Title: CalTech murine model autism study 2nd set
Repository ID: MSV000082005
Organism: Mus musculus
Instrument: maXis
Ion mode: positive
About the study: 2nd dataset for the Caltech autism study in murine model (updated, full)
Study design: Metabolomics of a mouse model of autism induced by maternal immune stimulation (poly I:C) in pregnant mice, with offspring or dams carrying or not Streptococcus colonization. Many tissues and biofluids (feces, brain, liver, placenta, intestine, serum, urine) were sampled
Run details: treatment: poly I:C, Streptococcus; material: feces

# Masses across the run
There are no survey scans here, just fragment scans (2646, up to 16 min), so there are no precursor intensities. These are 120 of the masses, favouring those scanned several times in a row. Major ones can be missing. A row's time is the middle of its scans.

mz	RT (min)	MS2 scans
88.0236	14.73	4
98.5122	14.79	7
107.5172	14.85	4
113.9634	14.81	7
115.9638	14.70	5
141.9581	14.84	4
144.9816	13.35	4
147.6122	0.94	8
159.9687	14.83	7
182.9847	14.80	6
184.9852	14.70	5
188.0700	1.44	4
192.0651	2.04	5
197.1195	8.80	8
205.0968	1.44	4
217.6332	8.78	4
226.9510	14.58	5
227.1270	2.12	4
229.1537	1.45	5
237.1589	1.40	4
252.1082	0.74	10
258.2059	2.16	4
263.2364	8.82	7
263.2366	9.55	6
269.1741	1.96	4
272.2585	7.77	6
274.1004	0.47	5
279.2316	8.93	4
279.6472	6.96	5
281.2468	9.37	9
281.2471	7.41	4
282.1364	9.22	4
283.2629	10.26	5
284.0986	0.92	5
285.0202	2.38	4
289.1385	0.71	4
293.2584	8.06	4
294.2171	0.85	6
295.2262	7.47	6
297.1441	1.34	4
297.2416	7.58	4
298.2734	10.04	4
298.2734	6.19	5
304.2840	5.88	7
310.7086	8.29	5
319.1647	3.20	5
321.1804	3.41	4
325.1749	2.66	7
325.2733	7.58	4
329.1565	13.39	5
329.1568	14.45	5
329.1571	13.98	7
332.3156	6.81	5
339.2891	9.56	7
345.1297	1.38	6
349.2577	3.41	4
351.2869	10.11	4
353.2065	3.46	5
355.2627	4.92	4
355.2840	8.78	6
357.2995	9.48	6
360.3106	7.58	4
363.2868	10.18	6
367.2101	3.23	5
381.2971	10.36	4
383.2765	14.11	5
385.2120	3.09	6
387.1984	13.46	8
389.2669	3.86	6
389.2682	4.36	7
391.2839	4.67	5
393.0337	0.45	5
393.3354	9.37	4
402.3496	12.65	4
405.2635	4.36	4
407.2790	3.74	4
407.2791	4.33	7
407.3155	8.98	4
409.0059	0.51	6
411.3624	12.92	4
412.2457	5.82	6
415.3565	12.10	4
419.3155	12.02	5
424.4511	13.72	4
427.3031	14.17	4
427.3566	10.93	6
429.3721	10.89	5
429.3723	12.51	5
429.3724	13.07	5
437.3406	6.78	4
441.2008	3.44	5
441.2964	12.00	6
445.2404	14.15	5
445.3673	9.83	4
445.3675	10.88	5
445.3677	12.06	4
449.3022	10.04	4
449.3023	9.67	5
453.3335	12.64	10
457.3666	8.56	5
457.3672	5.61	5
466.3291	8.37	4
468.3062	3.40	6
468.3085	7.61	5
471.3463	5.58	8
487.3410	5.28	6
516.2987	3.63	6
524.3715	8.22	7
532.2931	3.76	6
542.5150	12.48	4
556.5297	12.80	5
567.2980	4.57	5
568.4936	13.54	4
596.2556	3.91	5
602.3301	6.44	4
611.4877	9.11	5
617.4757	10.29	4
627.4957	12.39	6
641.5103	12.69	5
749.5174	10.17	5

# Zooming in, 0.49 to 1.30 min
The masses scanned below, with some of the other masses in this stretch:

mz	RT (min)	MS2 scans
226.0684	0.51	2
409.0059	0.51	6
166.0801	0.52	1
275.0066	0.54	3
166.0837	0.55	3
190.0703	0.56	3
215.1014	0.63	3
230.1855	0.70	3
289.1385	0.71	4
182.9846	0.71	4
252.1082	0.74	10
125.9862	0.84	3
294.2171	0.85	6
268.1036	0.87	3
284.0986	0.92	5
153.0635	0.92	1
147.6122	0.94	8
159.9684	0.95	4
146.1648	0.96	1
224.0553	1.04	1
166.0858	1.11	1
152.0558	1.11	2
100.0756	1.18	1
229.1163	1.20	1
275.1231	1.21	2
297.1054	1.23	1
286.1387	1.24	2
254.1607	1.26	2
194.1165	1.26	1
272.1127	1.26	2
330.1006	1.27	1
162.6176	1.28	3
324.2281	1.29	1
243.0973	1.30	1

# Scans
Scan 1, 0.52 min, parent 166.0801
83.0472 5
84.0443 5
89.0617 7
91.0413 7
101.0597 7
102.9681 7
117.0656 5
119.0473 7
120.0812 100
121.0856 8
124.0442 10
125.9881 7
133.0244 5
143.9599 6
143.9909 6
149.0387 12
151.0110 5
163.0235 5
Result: Unassigned.

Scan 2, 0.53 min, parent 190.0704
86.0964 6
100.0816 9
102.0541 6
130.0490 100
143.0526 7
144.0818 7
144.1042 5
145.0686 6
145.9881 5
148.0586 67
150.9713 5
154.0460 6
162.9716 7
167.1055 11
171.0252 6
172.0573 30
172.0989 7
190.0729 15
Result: Ion formula C7H12NO5+; adduct and structure open. This scan alone may not settle the call.

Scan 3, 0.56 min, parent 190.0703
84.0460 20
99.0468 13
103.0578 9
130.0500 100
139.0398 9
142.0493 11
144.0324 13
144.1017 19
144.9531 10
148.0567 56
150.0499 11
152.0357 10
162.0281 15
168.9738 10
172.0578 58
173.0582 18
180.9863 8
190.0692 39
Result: Likely formula C7H11NO5 ([M+H]+, ion C7H12NO5+).

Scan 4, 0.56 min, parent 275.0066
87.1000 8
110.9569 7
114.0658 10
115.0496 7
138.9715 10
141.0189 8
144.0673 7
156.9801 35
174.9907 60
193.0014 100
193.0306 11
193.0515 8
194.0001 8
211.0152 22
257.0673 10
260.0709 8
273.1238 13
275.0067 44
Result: By mass alone: 115.0496 C4H7N2O2+.

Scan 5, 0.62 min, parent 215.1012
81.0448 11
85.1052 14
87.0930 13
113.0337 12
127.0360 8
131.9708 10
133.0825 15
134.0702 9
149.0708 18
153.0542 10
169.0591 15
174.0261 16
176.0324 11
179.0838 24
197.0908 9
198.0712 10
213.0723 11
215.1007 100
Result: Neutral losses: H2O to 197.0908, C2H6O to 169.0591. By mass alone: 153.0542 C8H9O3+, 113.0337 C4H5N2O2+, 81.0448 C4H5N2+.

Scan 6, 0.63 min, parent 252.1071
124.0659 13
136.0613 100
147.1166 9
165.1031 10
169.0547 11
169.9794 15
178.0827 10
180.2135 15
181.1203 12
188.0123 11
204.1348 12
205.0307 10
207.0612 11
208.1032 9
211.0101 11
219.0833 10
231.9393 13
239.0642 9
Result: By mass alone: 136.0613 C5H6N5+. Possible markers: 136.0613 (protonated adenine).

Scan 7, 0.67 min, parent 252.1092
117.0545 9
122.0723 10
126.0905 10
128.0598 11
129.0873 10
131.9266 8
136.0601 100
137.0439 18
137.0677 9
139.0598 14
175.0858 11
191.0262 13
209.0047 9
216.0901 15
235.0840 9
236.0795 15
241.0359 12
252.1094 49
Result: Best ion formula, uncertain: C10H14N5O3+.

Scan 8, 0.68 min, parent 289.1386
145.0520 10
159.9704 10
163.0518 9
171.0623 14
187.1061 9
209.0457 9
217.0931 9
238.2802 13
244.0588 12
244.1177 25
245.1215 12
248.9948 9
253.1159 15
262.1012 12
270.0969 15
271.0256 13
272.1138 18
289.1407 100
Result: Best ion formula, uncertain: C12H21N2O6+. This scan alone may not settle the call.

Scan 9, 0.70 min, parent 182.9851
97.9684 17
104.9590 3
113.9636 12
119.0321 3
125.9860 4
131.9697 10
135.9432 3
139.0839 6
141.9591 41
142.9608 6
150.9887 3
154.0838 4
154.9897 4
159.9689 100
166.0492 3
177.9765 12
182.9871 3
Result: Likely inorganic or metal-containing ion.

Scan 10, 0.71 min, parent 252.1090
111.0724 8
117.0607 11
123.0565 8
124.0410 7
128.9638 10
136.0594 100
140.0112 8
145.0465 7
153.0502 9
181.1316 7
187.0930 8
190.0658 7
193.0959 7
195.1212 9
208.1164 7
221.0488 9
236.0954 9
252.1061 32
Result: Tentatively Deoxyadenosine, Nc1ncnc2c1ncn2C1CC(O)C(CO)O1 (C10H13N5O3, [M+H]+). This scan alone may not settle the call.
Possible structures for C10H13N5O3 [M+H]+ (probability): Deoxyadenosine, Nc1ncnc2c1ncn2C1CC(O)C(CO)O1 (56%); 5'-deoxyadenosine, CC1OC(n2cnc3c(N)ncnc32)C(O)C1O (4%); cordycepin, Nc1ncnc2c1ncn2C1OC(CO)CC1O (3%); none of these (37%)

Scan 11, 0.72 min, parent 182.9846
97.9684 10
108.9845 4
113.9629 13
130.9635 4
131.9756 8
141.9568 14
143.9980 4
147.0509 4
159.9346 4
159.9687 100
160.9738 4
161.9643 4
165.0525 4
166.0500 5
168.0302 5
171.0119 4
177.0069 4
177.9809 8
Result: Likely inorganic or metal-containing ion.

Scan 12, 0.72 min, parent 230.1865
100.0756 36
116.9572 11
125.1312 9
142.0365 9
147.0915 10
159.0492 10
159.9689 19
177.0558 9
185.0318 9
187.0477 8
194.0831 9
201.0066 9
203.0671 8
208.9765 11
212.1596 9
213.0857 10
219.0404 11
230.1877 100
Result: By mass alone: 100.0756 C5H10NO+.

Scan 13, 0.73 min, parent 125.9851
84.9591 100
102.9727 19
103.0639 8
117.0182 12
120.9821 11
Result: Likely calcium adduct ion: CaC3H4NO2+.

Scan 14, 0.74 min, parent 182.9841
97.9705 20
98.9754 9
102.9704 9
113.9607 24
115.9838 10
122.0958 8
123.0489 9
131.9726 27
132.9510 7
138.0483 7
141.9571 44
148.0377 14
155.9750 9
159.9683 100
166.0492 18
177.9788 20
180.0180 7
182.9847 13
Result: Likely inorganic or metal-containing ion.

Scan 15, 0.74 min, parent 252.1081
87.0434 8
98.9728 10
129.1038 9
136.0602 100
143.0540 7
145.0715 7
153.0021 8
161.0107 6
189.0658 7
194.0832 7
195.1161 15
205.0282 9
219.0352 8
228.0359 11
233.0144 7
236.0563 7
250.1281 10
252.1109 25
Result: Ion formula C10H14N5O3+; adduct and structure open. This scan alone may not settle the call.

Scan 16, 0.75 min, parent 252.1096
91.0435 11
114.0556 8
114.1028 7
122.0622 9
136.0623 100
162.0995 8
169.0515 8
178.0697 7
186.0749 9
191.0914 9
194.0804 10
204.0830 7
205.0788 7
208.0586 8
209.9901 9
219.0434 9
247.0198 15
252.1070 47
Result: Tentatively Deoxyadenosine, Nc1ncnc2c1ncn2C1CC(O)C(CO)O1 (C10H13N5O3, [M+H]+). This scan alone may not settle the call.
Possible structures for C10H13N5O3 [M+H]+ (probability): Deoxyadenosine, Nc1ncnc2c1ncn2C1CC(O)C(CO)O1 (53%); 5'-deoxyadenosine, CC1OC(n2cnc3c(N)ncnc32)C(O)C1O (4%); cordycepin, Nc1ncnc2c1ncn2C1OC(CO)CC1O (3%); none of these (40%)
Peak formulas, by exact mass: 252.1070 precursor; 169.0515 C9H5N4+; 136.0623 C5H6N5+; 114.0556 C5H8NO2+

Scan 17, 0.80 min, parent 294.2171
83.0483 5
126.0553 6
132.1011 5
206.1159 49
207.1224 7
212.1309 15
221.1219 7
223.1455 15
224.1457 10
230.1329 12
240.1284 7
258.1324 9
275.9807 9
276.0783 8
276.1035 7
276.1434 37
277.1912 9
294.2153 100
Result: Neutral losses: NH3 to 277.1912. By mass alone: 126.0553 C6H8NO2+.

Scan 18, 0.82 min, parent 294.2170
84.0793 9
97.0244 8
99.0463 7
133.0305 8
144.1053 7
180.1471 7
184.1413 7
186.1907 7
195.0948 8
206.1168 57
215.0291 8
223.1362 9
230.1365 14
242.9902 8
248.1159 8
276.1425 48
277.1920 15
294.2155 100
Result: Best ion formula, uncertain: C16H28N3O2+.

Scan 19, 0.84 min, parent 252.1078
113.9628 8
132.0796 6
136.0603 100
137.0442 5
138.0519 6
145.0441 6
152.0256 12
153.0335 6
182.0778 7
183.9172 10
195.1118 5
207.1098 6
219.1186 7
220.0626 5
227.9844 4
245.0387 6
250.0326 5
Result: Best ion formula, uncertain: C10H14N5O3+. This scan alone may not settle the call.

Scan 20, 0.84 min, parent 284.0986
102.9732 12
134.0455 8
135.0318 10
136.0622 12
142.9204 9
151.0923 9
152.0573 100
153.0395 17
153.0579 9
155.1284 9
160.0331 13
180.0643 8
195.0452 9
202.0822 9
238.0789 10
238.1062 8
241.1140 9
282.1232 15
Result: Likely formula C10H13N5O5 ([M+H]+, ion C10H14N5O5+).
Peak formulas, by exact mass: 202.0822 C7H12N3O4+; 153.0395 C5H5N4O2+; 152.0573 C5H6N5O+; 136.0622 C5H6N5+; 135.0318 C7H5NO2+•

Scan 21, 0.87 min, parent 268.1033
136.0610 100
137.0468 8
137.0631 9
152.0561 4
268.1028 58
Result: Best structure, with high confidence: Adenosine, Nc1ncnc2c1ncn2C1OC(CO)C(O)C1O (C10H13N5O4, [M+H]+).
Possible structures for C10H13N5O4 [M+H]+ (probability): Adenosine, Nc1ncnc2c1ncn2C1OC(CO)C(O)C1O (92%); none of these (8%)
Peak formulas, by exact mass: 268.1028 precursor; 136.0610 C5H6N5+ protonated adenine

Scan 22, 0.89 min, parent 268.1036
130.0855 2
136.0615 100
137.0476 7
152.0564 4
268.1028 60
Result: Best structure, with high confidence: Adenosine, Nc1ncnc2c1ncn2C1OC(CO)C(O)C1O (C10H13N5O4, [M+H]+). Likely class: Purine nucleosides.
Possible structures for C10H13N5O4 [M+H]+ (probability): Adenosine, Nc1ncnc2c1ncn2C1OC(CO)C(O)C1O (95%); none of these (5%)
Peak formulas, by exact mass: 268.1028 precursor; 136.0615 C5H6N5+ protonated adenine

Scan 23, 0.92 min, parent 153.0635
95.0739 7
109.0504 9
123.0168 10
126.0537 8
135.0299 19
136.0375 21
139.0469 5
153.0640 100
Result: Neutral losses: NH3 to 136.0375, HCN to 126.0537.

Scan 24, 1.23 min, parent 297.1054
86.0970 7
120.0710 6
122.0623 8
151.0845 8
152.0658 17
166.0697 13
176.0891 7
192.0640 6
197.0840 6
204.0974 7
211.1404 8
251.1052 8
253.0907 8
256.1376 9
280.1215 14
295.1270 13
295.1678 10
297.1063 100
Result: Best ion formula, uncertain: C11H18N2NaO6+. Another ion of the same compound would help confirm this.

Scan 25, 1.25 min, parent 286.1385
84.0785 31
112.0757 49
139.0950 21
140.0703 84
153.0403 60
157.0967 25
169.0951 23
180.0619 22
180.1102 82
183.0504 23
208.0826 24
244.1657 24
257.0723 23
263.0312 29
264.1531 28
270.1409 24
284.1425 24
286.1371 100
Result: Neutral losses: C5H7NO3 to 157.0967. By mass alone: 157.0967 C7H13N2O2+, 140.0703 C7H10NO2+, 112.0757 C6H10NO+.

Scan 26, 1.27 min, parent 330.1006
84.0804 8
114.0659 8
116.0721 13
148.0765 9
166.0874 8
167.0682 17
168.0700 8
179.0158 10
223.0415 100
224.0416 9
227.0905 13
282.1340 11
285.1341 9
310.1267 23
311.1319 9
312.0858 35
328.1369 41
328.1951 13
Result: By mass alone: 114.0659 C4H8N3O+, 84.0804 C5H10N+.

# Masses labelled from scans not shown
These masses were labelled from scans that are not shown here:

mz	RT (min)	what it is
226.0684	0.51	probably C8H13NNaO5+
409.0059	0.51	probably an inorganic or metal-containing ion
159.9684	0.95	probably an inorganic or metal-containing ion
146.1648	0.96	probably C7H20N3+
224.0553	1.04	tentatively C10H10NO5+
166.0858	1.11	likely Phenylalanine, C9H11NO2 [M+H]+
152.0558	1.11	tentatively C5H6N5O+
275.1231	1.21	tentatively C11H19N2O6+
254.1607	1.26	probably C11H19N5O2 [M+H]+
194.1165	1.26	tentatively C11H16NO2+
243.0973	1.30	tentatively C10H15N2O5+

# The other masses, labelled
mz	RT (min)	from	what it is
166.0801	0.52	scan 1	not assigned
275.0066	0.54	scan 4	not assigned
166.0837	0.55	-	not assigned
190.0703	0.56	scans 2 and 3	probably C7H11NO5 [M+H]+
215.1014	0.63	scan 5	not assigned
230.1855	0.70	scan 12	not assigned
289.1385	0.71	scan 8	tentatively C12H21N2O6+
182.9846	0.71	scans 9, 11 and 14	probably an inorganic or metal-containing ion
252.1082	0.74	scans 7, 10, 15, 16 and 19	tentatively Deoxyadenosine, C10H13N5O3 [M+H]+
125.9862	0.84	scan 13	probably a calcium adduct ion
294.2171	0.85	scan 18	tentatively C16H28N3O2+
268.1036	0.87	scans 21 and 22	Adenosine, C10H13N5O4 [M+H]+
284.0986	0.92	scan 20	probably C10H13N5O5 [M+H]+
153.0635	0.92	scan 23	not assigned
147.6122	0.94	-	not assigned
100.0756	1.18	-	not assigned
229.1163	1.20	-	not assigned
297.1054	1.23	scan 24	tentatively C11H18N2NaO6+
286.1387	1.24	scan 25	not assigned
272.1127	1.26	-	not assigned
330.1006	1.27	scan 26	not assigned
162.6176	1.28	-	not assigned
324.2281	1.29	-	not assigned